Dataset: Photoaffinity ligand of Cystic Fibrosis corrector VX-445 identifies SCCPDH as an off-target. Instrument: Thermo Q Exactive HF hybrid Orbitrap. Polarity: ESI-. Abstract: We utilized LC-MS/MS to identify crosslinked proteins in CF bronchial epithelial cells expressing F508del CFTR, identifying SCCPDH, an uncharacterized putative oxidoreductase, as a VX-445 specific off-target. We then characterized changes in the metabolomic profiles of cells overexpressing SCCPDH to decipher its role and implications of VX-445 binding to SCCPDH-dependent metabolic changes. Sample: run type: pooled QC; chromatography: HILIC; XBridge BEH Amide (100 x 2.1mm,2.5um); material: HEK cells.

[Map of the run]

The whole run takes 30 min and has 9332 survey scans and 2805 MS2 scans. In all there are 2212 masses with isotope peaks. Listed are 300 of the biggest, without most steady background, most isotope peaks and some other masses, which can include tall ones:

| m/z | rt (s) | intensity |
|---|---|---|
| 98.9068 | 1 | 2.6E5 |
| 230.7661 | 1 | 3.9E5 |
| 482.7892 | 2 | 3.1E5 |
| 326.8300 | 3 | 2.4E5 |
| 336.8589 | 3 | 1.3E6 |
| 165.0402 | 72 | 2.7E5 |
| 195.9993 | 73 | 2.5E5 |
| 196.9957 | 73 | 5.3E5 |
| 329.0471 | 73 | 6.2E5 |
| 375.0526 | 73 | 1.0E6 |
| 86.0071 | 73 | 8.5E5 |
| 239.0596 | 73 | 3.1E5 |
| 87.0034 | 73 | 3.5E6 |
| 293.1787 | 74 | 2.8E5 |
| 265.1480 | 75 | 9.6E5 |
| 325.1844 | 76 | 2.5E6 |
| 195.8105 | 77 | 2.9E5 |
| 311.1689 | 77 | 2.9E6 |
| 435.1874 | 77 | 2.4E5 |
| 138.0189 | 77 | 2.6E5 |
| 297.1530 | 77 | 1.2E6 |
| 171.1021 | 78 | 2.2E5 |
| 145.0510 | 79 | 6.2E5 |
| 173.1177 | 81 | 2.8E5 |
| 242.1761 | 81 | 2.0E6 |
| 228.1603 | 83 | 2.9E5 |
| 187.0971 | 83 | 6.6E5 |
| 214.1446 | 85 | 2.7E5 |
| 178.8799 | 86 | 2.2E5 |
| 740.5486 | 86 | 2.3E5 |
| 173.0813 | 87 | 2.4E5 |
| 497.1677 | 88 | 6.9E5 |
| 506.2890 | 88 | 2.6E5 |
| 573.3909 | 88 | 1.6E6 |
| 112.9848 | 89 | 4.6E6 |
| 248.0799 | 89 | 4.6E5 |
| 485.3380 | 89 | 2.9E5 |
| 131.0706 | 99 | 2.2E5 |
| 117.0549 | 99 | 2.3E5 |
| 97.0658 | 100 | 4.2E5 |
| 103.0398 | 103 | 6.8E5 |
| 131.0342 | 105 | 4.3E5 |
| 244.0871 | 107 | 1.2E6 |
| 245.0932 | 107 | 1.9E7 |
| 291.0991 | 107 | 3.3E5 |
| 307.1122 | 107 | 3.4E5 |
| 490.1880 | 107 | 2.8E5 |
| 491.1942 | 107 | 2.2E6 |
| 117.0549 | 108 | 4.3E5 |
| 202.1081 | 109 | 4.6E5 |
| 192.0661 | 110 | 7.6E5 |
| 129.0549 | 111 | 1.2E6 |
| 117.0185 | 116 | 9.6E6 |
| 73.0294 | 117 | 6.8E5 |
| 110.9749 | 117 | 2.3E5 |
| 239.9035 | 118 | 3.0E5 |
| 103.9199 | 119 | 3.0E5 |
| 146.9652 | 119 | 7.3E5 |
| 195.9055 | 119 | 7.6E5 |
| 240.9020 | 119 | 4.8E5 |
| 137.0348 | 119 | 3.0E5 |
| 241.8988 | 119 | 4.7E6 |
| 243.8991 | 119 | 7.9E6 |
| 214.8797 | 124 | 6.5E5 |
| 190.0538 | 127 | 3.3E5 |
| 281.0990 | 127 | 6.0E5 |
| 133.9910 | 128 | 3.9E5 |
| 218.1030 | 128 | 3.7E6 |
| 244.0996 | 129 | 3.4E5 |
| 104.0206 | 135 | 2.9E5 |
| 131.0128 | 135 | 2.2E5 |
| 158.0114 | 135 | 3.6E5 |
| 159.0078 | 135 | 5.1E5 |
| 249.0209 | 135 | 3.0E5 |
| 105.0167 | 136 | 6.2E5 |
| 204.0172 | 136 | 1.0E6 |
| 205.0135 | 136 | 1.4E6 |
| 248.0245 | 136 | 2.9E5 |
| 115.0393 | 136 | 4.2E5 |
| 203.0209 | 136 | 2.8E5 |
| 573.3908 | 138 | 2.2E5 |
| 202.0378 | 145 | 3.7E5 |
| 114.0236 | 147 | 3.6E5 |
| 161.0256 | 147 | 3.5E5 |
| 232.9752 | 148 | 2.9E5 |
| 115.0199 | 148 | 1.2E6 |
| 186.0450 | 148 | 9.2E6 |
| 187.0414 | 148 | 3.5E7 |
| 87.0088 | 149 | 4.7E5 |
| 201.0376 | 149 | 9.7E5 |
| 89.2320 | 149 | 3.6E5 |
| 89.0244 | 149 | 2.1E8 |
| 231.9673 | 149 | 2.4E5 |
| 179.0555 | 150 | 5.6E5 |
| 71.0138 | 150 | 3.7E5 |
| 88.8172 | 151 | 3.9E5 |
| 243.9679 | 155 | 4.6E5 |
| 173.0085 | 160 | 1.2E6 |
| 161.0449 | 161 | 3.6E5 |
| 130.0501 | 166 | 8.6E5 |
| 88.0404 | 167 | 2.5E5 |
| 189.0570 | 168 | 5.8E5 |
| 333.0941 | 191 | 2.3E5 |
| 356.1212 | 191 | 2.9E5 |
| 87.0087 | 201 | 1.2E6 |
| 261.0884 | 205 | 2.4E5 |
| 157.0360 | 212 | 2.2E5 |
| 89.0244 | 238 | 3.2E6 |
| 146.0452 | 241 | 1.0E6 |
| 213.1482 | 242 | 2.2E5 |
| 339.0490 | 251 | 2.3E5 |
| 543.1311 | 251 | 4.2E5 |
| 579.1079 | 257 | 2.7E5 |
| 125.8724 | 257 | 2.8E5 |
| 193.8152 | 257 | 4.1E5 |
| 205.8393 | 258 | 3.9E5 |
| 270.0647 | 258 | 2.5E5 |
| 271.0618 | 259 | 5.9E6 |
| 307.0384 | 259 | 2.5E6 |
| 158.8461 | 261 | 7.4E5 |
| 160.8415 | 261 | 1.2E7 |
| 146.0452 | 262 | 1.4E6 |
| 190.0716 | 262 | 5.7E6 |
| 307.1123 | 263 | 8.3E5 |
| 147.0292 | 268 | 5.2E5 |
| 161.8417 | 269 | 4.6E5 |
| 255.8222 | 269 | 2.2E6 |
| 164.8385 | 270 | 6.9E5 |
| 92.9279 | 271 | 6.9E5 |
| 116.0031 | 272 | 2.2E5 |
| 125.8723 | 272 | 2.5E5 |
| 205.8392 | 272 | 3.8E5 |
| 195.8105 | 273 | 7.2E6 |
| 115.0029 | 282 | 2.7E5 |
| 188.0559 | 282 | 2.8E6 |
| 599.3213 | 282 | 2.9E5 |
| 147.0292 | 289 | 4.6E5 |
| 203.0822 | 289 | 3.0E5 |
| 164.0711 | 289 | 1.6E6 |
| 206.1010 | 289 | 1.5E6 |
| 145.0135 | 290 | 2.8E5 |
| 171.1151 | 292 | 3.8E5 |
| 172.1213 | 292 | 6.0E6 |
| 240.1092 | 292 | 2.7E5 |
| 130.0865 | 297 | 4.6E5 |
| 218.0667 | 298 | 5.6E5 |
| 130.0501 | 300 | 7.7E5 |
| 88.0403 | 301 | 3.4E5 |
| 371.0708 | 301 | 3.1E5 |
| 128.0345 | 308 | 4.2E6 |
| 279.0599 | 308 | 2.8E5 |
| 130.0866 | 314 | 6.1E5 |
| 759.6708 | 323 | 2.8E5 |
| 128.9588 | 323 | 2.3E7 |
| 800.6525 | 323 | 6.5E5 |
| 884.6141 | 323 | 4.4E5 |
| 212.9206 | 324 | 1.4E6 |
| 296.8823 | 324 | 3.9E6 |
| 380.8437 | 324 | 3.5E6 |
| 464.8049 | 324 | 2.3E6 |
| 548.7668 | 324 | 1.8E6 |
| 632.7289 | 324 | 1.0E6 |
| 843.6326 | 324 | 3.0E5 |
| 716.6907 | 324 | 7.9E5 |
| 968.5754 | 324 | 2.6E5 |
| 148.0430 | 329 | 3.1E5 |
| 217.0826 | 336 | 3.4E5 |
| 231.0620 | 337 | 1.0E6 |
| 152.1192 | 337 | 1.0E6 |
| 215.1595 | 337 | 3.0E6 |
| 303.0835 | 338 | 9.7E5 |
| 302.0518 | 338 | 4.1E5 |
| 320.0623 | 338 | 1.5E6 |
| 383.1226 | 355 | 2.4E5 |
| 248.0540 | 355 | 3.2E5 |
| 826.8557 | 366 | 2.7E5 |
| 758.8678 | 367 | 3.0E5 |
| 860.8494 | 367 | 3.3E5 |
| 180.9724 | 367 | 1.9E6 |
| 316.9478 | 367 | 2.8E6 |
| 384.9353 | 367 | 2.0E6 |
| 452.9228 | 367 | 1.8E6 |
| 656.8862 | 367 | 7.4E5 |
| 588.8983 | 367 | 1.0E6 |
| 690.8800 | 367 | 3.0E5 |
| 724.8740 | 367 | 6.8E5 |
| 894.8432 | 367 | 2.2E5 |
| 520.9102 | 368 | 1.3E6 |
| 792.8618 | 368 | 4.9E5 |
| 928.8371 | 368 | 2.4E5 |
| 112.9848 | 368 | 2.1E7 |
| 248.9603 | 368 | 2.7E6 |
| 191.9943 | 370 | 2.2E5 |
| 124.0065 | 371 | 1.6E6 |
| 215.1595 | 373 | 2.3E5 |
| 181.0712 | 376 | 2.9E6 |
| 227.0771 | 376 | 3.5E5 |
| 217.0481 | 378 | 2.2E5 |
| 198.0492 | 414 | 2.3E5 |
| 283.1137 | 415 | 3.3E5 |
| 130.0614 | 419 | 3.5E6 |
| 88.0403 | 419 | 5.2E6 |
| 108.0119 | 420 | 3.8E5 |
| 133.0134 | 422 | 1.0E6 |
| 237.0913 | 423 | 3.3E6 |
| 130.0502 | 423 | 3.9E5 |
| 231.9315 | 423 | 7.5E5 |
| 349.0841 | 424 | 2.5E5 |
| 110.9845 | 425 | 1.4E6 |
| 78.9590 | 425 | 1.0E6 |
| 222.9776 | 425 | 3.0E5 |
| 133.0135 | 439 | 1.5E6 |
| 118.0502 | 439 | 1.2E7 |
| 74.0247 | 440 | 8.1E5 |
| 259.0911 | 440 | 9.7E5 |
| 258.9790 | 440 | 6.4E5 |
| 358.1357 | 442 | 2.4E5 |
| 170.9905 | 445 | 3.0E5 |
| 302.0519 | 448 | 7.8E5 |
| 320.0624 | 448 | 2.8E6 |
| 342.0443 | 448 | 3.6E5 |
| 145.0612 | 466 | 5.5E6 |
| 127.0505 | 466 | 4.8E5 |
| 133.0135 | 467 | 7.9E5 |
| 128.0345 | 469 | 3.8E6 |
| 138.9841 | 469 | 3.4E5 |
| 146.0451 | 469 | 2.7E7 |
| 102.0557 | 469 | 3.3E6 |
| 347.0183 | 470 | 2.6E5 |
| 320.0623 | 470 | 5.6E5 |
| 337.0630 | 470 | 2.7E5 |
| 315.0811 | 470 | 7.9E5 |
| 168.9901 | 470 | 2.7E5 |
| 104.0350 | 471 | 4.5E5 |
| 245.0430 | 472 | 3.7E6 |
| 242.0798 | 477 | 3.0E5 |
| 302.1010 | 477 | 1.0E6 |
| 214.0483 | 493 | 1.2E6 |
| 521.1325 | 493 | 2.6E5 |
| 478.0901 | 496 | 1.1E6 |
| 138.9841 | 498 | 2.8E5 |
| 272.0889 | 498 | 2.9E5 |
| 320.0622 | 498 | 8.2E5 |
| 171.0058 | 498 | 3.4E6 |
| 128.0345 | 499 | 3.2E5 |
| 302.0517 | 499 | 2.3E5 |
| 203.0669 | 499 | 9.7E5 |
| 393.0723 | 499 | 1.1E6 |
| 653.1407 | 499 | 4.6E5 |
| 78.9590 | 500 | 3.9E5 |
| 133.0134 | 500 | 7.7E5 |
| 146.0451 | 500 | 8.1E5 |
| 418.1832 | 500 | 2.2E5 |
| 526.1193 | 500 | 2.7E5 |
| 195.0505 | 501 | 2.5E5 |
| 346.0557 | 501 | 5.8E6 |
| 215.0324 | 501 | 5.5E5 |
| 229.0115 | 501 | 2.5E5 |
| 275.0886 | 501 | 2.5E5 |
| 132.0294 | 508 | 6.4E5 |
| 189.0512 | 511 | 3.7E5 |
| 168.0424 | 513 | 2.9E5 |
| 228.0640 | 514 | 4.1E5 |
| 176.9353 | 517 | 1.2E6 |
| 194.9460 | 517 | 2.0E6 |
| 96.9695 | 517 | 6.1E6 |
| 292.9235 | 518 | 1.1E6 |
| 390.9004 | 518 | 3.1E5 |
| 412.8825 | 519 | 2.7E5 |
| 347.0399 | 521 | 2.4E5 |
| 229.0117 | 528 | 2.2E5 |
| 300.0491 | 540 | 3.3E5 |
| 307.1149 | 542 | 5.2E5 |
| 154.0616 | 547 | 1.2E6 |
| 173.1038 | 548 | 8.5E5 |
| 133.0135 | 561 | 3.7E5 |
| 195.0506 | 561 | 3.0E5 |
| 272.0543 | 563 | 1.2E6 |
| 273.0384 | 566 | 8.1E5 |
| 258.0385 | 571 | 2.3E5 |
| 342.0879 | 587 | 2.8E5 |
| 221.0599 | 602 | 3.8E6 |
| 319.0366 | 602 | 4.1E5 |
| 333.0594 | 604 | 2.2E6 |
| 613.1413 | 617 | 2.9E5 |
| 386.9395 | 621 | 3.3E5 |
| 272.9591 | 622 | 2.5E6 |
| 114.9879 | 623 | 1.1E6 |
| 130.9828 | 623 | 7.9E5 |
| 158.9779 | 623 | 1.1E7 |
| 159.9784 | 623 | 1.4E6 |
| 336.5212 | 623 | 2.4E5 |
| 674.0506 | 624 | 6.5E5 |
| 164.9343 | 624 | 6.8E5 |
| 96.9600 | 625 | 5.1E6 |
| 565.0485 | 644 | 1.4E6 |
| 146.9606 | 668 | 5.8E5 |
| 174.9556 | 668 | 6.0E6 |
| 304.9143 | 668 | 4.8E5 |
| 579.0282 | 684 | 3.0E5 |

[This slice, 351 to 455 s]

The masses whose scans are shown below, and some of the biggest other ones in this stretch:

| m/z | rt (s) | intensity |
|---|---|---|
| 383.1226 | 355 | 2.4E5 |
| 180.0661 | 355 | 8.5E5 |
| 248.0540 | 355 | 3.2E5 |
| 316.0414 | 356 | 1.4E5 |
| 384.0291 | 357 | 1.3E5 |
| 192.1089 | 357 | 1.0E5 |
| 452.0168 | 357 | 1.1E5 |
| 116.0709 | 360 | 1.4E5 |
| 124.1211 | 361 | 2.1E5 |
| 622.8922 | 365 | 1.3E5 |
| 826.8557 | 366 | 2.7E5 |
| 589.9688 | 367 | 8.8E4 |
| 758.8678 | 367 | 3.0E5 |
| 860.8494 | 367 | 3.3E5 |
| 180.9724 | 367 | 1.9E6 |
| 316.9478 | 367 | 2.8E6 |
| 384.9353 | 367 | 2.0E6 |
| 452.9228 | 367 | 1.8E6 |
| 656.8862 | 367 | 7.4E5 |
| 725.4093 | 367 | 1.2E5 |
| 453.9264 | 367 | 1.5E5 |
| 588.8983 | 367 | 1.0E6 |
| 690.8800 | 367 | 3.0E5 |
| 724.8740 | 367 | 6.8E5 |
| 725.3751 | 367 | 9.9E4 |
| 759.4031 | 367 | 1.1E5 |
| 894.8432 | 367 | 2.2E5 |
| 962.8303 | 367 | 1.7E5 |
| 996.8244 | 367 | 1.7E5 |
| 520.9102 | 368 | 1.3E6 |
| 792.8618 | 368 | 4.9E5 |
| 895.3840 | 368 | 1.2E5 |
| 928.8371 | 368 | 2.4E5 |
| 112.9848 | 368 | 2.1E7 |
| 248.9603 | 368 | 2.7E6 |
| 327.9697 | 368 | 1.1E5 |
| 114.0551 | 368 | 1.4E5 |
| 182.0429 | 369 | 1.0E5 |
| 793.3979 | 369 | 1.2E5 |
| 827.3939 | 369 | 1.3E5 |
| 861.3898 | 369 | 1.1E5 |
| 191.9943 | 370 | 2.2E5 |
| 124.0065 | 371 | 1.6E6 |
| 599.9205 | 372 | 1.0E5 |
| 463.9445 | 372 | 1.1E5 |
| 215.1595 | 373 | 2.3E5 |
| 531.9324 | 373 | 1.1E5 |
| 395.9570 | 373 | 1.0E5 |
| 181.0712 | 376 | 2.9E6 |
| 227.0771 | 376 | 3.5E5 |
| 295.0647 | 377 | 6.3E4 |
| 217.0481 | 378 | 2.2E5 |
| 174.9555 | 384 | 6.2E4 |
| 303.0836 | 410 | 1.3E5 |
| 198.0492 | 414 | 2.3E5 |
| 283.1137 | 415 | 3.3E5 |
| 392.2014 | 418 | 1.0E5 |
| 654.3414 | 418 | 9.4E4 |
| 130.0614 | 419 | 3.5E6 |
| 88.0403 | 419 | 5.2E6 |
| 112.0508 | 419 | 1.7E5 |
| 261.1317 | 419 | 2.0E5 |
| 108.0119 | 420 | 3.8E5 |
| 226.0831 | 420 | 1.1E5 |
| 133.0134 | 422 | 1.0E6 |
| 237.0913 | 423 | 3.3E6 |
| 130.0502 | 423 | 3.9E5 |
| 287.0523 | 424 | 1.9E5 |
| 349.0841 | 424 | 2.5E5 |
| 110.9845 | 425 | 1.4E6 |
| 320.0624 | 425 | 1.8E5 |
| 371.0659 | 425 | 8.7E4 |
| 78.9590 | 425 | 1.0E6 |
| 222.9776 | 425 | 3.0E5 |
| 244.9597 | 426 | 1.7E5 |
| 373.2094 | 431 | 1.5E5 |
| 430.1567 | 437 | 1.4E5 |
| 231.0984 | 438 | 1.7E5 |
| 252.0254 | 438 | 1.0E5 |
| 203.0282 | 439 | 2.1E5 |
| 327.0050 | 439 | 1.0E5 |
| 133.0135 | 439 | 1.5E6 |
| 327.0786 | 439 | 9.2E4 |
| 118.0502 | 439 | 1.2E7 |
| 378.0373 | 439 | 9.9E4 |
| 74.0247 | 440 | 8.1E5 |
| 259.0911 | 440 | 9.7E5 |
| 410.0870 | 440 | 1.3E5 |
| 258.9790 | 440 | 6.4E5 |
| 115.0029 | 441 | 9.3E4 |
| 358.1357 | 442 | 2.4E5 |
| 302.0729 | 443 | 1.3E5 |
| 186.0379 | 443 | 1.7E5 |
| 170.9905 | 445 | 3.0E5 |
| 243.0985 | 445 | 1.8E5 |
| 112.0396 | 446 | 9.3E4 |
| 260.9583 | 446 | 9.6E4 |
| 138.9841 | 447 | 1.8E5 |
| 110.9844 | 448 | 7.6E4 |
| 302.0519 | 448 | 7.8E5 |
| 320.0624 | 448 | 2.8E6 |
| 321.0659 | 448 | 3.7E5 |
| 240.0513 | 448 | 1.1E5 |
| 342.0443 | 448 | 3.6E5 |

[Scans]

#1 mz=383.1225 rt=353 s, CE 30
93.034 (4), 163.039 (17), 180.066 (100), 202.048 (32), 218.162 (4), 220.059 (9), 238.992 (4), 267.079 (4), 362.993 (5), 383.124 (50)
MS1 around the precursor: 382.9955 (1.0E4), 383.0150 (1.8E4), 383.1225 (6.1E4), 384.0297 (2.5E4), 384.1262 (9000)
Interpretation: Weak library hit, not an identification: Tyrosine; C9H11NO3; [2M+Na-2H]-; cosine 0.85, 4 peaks. Formula: undetermined.

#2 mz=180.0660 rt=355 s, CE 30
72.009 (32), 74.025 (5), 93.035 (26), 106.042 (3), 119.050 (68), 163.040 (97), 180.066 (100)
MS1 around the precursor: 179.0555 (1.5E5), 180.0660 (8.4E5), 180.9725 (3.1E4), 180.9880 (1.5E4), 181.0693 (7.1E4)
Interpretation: C9H11NO3, seen as [M-H]-. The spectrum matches Tyrosine, NC(Cc1ccc(O)cc1)C(=O)O (MSI level 2). (Organic acids and derivatives > Carboxylic acids and derivatives).
Assigned peaks:
m/z 72.009 C2H2NO2-
m/z 74.025 C2H4NO2- glycinate
m/z 93.035 C6H5O- from *c1ccc(O)cc1
m/z 119.050 C8H7O-
m/z 163.040 C9H7O3-
m/z 180.066 C9H10NO3- (precursor)

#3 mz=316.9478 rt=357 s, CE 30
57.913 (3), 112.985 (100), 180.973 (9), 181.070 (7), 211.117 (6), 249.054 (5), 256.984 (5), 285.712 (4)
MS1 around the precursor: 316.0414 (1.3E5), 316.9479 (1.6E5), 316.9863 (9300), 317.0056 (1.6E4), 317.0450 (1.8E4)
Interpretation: Likely inorganic or metal-containing ion. Estimated probability 0.80.

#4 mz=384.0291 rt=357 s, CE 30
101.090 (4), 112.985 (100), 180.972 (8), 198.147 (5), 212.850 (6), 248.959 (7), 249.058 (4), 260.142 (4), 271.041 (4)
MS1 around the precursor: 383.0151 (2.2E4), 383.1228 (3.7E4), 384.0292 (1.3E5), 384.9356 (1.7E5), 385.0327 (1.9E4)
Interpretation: Likely inorganic or metal-containing ion. Estimated probability 0.65.

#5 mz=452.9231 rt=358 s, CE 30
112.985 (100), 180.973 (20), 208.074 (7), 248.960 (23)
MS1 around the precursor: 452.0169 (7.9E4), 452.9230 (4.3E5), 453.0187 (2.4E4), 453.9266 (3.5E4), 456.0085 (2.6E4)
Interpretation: Likely inorganic or metal-containing ion. Estimated probability 0.80.

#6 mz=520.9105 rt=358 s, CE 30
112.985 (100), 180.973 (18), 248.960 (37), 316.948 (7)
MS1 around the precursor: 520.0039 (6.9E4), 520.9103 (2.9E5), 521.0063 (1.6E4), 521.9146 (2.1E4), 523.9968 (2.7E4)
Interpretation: Likely inorganic or metal-containing ion. Estimated probability 0.80.

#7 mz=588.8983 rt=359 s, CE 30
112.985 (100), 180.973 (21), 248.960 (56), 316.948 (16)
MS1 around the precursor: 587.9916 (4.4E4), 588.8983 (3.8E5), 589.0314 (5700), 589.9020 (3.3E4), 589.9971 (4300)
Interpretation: Likely inorganic or metal-containing ion. Estimated probability 0.80.

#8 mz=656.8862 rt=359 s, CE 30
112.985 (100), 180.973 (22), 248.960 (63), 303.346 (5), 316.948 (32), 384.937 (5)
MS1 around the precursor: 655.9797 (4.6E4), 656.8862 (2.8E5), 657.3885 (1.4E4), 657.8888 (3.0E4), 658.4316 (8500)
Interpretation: Likely inorganic or metal-containing ion. Estimated probability 0.80.

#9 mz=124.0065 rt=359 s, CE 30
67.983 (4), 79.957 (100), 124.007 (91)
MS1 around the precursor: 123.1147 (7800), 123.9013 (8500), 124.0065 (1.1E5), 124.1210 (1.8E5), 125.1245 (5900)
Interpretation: Likely Taurine, NCCS(=O)(=O)O (C2H7NO3S, [M-H]-). This scan alone may not settle the call. Estimated probability 0.86. The spectrum may be mixed.
Possible structures for C2H7NO3S [M-H]- (probability):
Taurine, NCCS(=O)(=O)O, p=86%
something else, p=14%

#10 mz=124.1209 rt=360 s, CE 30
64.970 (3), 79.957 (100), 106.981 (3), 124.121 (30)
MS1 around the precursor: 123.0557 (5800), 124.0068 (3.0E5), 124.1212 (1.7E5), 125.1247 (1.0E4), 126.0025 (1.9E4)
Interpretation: Likely inorganic or metal-containing ion. Estimated probability 0.80. The spectrum may be mixed.

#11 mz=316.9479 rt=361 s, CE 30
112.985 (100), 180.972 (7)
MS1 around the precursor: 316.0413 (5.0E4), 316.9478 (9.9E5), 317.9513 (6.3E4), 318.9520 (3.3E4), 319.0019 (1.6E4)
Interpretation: Probably not a sample metabolite as such: salt cluster ion, C5HO6F6Na2-. Estimated probability 0.95.

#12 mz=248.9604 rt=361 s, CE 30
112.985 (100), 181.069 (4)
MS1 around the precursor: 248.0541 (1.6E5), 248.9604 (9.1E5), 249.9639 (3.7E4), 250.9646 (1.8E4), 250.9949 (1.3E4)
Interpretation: Probably not a sample metabolite as such: salt cluster ion, C4O4F6Na-. Estimated probability 0.97.

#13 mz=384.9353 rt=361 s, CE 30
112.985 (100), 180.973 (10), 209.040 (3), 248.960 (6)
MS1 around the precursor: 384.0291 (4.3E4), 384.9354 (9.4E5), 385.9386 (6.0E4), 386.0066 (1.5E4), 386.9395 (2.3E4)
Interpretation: Probably not a sample metabolite as such: salt cluster ion, C6O6F9Na2-. Estimated probability 0.96.

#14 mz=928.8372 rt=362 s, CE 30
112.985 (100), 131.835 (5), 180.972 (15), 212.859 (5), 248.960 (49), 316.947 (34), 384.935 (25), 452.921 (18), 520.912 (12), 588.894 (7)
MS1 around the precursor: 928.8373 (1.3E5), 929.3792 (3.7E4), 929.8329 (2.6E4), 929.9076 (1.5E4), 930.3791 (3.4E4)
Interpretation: Probably not a sample metabolite as such: salt cluster ion, C14H10O24F6Na11-. Estimated probability 0.85.

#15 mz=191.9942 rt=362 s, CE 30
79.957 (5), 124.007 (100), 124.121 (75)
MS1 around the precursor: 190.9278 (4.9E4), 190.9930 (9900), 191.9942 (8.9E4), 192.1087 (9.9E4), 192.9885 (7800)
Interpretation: Appears at about the same time as scan 9, and together they fit one molecule, C2H7NO3S, as [M-H]- there and [M-H+HCOONa]- here. Tentatively Taurine, NCCS(=O)(=O)O (C2H7NO3S, [M-H+HCOONa]-). This ion alone may not settle the call. Estimated probability 0.53. The spectrum may be mixed.
Assigned peaks:
m/z 124.007 C2H6NO3S-

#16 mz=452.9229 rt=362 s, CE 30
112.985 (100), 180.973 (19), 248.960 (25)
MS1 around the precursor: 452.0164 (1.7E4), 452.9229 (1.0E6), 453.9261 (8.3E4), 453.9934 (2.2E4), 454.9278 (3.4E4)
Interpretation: Likely inorganic or metal-containing ion. Estimated probability 0.80.

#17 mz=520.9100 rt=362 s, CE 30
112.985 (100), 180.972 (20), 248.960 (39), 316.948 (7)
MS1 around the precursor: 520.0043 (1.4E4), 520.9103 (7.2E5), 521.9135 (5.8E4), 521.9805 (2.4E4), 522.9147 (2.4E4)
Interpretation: Likely inorganic or metal-containing ion. Estimated probability 0.80.

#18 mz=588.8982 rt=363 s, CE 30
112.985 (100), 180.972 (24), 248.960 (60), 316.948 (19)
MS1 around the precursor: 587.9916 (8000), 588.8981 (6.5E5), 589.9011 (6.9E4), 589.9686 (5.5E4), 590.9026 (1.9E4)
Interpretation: Likely inorganic or metal-containing ion. Estimated probability 0.80.

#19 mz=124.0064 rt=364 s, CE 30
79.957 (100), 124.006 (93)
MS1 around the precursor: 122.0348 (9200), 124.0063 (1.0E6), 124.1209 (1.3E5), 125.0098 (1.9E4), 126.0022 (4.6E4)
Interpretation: Likely inorganic or metal-containing ion. Estimated probability 0.80.

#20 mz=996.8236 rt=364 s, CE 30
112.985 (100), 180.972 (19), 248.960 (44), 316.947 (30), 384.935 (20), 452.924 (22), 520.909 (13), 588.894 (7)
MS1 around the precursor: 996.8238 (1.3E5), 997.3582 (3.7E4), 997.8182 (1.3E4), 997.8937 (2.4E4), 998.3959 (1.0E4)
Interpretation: Probably not a sample metabolite as such: salt cluster ion, C15H11O26F6Na12-. Estimated probability 0.84.

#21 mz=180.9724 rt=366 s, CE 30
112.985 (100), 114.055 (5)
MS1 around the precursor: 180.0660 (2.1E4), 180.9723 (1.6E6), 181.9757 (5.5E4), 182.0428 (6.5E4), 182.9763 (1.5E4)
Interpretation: Likely inorganic or metal-containing ion. Estimated probability 0.65.

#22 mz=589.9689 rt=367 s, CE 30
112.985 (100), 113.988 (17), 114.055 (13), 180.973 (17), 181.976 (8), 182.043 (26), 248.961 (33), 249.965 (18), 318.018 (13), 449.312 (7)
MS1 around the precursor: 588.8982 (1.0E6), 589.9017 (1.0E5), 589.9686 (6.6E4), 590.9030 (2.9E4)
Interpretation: Probably not a sample metabolite as such: salt cluster ion, C12H15NO16Na7-. Estimated probability 0.55. The spectrum may be mixed.

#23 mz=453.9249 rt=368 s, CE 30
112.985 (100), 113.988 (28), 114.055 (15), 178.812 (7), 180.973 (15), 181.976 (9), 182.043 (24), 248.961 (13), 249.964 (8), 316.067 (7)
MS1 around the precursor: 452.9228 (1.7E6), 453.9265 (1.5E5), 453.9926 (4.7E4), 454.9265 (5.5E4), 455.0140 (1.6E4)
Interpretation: Likely inorganic or metal-containing ion. Estimated probability 0.80.

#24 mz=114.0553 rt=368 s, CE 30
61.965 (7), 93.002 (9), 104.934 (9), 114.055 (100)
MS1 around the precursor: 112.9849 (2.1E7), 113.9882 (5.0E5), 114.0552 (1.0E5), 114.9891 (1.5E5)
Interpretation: Ion formula probably C5H8NO2-. The spectrum may be mixed.

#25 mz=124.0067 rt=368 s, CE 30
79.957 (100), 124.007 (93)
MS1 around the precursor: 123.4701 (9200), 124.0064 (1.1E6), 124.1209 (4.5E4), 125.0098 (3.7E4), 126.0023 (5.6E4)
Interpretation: Likely inorganic or metal-containing ion. Estimated probability 0.80.

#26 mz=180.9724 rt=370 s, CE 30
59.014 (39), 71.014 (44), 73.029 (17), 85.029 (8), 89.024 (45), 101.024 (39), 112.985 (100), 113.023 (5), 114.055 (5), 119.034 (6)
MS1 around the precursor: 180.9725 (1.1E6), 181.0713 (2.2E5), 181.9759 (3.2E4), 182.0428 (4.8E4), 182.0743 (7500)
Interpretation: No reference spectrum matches. Formula: undetermined.

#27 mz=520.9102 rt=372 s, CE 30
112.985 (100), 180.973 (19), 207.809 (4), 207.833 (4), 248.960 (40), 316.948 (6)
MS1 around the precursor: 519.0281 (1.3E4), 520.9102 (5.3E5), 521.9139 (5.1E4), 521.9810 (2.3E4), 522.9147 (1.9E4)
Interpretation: Likely inorganic or metal-containing ion. Estimated probability 0.80.

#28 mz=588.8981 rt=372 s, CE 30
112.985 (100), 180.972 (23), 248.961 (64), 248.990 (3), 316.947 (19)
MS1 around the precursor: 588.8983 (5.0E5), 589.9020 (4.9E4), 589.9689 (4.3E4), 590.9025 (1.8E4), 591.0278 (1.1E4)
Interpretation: Likely inorganic or metal-containing ion. Estimated probability 0.80.

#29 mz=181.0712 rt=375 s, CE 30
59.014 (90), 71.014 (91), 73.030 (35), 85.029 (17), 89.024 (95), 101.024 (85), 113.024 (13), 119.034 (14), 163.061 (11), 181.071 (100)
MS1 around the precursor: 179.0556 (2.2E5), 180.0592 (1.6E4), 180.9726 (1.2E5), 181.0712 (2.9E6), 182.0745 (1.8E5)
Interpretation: C6H14O6, [M-H]-: Mannitol or an isomer (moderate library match). OCC(O)C(O)C(O)C(O)CO.
Assigned peaks:
m/z 59.014 C2H3O2-
m/z 71.014 C3H3O2-
m/z 73.030 C3H5O2-
m/z 85.029 C4H5O2-
m/z 89.024 C3H5O3-
m/z 101.024 C4H5O3-
m/z 113.024 C5H5O3-
m/z 119.034 C4H7O4-
m/z 163.061 C6H11O5-
m/z 181.071 C6H13O6- (precursor)

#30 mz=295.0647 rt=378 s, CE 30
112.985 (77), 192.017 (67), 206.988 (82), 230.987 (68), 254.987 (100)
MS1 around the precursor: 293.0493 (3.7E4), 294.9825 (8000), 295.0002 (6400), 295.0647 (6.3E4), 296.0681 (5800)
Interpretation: Comes out with scan 29, and the two masses fit one molecule, C6H14O6, as [M-H]- there and [M+CF3COO]- here. From this scan alone: Ion formula probably C8H16NaO10-. This ion alone may not settle the call. Some main peaks are unassigned, so the spectrum may be mixed.

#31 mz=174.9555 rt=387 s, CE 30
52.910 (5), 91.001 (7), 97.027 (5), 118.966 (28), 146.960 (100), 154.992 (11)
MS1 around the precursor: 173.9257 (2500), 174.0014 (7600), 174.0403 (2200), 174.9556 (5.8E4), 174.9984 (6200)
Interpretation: Likely inorganic or metal-containing ion. Estimated probability 0.80.

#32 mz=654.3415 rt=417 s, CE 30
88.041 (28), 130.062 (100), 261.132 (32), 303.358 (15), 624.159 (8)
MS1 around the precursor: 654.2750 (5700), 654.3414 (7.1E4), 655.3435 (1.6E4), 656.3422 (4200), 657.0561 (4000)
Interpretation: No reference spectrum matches. Candidate ion formulas, none certain: C33H53NO10P- 0.27; C40H48NO7- 0.09.

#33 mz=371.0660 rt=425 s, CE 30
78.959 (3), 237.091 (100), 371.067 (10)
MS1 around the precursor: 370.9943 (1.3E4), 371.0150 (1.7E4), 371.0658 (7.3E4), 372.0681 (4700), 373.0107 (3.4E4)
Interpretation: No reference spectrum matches. Candidate ion formulas, none certain: C12H21O9P2- 0.57; C19H16O6P- 0.09. If right, neutral C12H22O9P2, [M-H]-.

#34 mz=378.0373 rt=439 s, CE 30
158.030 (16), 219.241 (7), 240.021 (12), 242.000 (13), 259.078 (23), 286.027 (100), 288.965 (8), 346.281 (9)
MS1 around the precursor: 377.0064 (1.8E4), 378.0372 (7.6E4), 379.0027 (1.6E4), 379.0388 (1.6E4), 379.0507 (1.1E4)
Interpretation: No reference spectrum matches. Candidate ion formulas, none certain: C16H13FN3O3S2- 0.43.

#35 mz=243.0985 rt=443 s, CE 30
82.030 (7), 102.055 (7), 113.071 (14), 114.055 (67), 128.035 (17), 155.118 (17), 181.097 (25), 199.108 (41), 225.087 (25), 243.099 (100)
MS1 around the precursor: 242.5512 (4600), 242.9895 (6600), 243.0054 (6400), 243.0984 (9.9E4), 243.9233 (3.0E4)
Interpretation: Tentatively Prolylglutamic acid, O=C(O)CCC(NC(=O)C1CCCN1)C(=O)O or a related isomer (C10H16N2O5, [M-H]-). Estimated probability 0.60. Class: Carboxylic acids and derivatives.
Assigned peaks:
m/z 82.030 C4H4NO-
m/z 102.055 C4H8NO2-
m/z 113.071 C5H9N2O-
m/z 114.055 C5H8NO2-
m/z 128.035 C5H6NO3-
m/z 155.118 C8H15N2O-
m/z 181.097 C9H13N2O2-
m/z 199.108 C9H15N2O3-
m/z 225.087 C10H13N2O4-
m/z 243.099 C10H15N2O5- (precursor)

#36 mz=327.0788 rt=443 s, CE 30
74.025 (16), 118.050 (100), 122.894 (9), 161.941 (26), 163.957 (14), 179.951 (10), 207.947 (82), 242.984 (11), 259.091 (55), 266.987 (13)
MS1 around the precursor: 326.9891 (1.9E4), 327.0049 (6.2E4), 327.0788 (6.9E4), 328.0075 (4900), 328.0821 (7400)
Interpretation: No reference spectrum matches. Formula: undetermined. The spectrum may be mixed.

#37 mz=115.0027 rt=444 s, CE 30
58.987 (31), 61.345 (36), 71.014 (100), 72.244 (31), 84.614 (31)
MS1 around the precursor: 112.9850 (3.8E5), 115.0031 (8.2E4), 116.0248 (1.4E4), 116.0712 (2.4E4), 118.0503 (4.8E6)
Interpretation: Ion formula probably C4H3O4-. This scan alone may not settle the call. Some main peaks are unassigned, so the spectrum may be mixed.

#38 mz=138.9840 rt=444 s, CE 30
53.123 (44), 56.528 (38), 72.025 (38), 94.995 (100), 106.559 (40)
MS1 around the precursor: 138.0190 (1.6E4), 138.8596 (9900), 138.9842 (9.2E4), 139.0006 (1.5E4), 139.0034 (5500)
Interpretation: The ion is C3HF2O4-. This scan alone may not settle the call.

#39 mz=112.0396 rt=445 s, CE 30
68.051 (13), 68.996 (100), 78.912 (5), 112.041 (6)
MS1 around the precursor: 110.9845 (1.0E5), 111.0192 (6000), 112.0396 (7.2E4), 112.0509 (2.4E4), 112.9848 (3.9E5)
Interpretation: Ion formula probably C5H6NO2-. Possibly formed in the source. Some main peaks are unassigned, so the spectrum may be mixed.

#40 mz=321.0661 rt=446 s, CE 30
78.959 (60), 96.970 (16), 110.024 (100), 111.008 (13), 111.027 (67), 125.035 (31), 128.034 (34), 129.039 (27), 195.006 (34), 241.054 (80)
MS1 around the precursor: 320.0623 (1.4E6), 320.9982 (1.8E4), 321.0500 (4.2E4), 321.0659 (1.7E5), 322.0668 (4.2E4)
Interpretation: The ion is C11H14NO10-. The selected precursor is its M+1 isotope peak.

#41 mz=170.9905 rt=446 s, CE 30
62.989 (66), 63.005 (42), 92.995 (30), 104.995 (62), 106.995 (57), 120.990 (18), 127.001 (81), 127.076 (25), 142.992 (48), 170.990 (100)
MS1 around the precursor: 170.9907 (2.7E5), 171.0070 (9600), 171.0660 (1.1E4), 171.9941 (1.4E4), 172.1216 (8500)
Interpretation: Tentatively 2-(trifluoromethyl)propanedioic acid, O=C(O)C(C(=O)O)C(F)(F)F (C4H3F3O4, [M-H]-). Estimated probability 0.55.
Assigned peaks:
m/z 62.989 CFO2-
m/z 63.005 C2HF2-
m/z 92.995 C3F3-
m/z 106.995 C3HF2O2-
m/z 127.001 C3H2F3O2-
m/z 170.990 C4H2F3O4- (precursor)

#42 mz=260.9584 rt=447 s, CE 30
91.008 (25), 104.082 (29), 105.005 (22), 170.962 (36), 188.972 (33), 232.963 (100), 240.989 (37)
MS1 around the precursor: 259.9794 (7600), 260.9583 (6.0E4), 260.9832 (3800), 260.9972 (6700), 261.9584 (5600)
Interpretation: Likely inorganic or metal-containing ion. Estimated probability 0.80.

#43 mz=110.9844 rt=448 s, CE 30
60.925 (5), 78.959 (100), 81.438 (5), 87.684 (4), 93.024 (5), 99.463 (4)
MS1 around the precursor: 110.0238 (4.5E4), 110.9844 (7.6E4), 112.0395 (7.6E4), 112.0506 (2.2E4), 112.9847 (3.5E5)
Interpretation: Ion formula probably CH4O4P-. Estimated probability 0.60.
Possible structures for CH5O4P [M-H]- (probability):
Methyl dihydrogen phosphate, COP(=O)(O)O, p=44%
(Hydroxymethyl)phosphonic acid, O=P(O)(O)CO, p=4%
something else, p=52%
Assigned peaks:
m/z 78.959 O3P-

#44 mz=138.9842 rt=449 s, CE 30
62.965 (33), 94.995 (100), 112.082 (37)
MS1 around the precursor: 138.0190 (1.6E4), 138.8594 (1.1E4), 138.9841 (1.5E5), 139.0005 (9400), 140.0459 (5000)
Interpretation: Likely formula C3H2F2O4 ([M-H]-, ion C3HF2O4-). This scan alone may not settle the call. Estimated probability 0.90.
Possible structures for C3H2F2O4 [M-H]- (probability):
2,2-difluoropropanedioic acid, O=C(O)C(F)(F)C(=O)O, p=37%
something else, p=63%
Assigned peaks:
m/z 94.995 C2HF2O2-

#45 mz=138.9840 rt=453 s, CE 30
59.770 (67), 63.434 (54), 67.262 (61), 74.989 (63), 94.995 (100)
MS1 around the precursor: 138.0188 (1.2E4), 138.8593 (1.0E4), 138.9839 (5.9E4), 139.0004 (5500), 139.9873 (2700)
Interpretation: Likely formula C3H2F2O4 ([M-H]-, ion C3HF2O4-).

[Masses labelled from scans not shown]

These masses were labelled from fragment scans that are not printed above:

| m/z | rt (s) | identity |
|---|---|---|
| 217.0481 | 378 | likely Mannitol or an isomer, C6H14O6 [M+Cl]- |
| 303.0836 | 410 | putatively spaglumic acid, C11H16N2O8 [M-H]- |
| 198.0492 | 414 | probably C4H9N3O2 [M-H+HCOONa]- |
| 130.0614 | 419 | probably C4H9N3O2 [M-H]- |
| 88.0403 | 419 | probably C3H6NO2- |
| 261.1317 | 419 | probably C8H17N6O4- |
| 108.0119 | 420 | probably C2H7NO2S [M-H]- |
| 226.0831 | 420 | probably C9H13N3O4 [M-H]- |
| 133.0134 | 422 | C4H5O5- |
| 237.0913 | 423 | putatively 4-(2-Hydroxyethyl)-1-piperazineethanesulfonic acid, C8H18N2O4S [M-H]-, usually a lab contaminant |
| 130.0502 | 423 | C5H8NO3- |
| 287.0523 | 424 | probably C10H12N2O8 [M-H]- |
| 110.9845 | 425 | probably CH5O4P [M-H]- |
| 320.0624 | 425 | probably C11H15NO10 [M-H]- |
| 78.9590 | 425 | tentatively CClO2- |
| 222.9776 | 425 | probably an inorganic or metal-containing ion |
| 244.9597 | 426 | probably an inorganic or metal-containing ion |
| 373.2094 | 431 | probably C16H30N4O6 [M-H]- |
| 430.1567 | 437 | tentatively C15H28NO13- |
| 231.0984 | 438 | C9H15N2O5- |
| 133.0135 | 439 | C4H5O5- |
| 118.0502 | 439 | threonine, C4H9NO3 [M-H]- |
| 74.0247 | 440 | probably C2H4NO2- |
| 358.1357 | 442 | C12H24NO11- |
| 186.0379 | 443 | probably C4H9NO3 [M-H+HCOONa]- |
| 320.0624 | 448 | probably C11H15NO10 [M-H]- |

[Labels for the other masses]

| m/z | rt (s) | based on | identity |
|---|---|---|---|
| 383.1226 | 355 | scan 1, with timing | probably [2M+Na-2H]- of the molecule that gives 180.0661 (putatively Tyrosine) |
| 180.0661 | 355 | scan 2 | putatively Tyrosine, C9H11NO3 [M-H]- |
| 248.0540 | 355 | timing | probably [M-H+HCOONa]- of the molecule that gives 180.0661 (putatively Tyrosine) |
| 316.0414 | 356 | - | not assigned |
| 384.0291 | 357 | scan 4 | probably an inorganic or metal-containing ion |
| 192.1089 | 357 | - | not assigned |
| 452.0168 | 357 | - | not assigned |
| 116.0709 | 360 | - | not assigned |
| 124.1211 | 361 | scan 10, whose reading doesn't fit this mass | not assigned |
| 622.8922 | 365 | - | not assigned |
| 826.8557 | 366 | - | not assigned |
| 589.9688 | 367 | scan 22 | probably a salt cluster ion |
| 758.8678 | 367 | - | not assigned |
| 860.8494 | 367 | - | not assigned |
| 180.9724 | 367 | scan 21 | probably an inorganic or metal-containing ion |
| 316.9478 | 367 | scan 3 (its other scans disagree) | probably an inorganic or metal-containing ion |
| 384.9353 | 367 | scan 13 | probably a salt cluster ion |
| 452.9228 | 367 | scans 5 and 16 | probably an inorganic or metal-containing ion |
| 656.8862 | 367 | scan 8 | probably an inorganic or metal-containing ion |
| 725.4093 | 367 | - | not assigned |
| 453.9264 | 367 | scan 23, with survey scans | probably an isotope peak of 452.9228 |
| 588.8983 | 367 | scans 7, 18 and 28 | probably an inorganic or metal-containing ion |
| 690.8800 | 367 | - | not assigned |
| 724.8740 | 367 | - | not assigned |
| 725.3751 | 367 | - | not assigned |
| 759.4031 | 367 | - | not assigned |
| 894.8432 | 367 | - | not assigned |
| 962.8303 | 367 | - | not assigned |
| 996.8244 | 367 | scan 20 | probably a salt cluster ion |
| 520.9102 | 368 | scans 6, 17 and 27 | probably an inorganic or metal-containing ion |
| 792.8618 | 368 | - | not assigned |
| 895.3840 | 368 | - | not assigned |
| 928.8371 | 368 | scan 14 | probably a salt cluster ion |
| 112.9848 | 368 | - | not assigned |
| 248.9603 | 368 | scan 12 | probably a salt cluster ion |
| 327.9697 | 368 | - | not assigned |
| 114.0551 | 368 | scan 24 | tentatively C5H8NO2- (the spectrum may be mixed) |
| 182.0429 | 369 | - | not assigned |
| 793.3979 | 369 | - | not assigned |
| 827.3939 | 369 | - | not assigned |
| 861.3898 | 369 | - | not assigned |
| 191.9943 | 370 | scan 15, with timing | probably [M-H+HCOONa]- of the molecule that gives 124.0065 (likely Taurine) |
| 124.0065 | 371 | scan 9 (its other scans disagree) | likely Taurine, C2H7NO3S [M-H]- (the spectrum may be mixed) |
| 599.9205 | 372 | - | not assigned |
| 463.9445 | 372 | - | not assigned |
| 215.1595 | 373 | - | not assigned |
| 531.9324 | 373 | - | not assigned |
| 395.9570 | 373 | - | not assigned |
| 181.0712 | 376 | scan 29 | tentatively Mannitol or an isomer, C6H14O6 [M-H]- |
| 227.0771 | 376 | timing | probably [M+HCOO]- of the molecule that gives 181.0712 (tentatively Mannitol or an isomer) |
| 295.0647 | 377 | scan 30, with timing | tentatively C8H16NaO10- (the spectrum may be mixed), though it may just be [M+CF3COO]- of the molecule that gives 217.0481 (likely Mannitol or an isomer) |
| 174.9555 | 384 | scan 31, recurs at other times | probably an inorganic or metal-containing ion (perhaps background, or a peak's tail) |
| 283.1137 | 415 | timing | probably [2M+Na-2H]- of the molecule that gives 198.0492 (C4H9N3O2) |
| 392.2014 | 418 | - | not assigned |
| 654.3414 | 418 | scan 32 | not assigned |
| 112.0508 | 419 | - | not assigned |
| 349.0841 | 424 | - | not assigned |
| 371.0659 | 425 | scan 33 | not assigned |
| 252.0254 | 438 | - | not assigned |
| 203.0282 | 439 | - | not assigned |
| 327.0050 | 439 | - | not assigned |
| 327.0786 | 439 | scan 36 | not assigned |
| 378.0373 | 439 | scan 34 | not assigned |
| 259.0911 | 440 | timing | probably [2M+Na-2H]- of the molecule that gives 186.0379 (C4H9NO3) |
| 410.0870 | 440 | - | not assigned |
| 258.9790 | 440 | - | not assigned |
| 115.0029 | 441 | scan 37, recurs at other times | tentatively C4H3O4- (the spectrum may be mixed) (perhaps background, or a peak's tail) |
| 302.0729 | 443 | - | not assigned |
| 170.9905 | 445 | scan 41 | tentatively 2-(trifluoromethyl)propanedioic acid, C4H3F3O4 [M-H]- |
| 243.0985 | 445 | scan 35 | tentatively Prolylglutamic acid or an isomer, C10H16N2O5 [M-H]- |
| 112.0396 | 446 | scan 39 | tentatively C5H6NO2- (the spectrum may be mixed) |
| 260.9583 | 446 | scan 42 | probably an inorganic or metal-containing ion |
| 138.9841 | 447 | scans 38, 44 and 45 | probably C3H2F2O4 [M-H]- |
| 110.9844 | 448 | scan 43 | tentatively CH4O4P- |
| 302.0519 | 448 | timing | probably [M-H-H2O]- of the molecule that gives 320.0624 (C11H15NO10) |
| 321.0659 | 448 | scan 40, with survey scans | probably an isotope peak of 320.0624 |
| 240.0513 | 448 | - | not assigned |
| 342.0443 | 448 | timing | probably [M+Na-2H]- of the molecule that gives 320.0624 (C11H15NO10) |

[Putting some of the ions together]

- At 355 s, 3 masses probably come from one molecule, putatively Tyrosine (C9H11NO3): 180.0661 [M-H]-, 248.0540 [M-H+HCOONa]- and 383.1226 [2M+Na-2H]-.
- At 371 s, 2 masses probably come from one molecule, likely Taurine (C2H7NO3S): 124.0065 [M-H]- and 191.9943 [M-H+HCOONa]-.
- At 376 s, 2 masses probably come from one molecule, tentatively Mannitol or an isomer (C6H14O6): 181.0712 [M-H]- and 227.0771 [M+HCOO]-.
- At 414 s, 2 masses probably come from one molecule, C4H9N3O2: 198.0492 [M-H+HCOONa]- and 283.1137 [2M+Na-2H]-.
- At 443 s, 2 masses probably come from one molecule, C4H9NO3: 186.0379 [M-H+HCOONa]- and 259.0911 [2M+Na-2H]-.
- At 448 s, 3 masses probably come from one molecule, C11H15NO10: 320.0624 [M-H]-, 342.0443 [M+Na-2H]- and 302.0519 [M-H-H2O]-.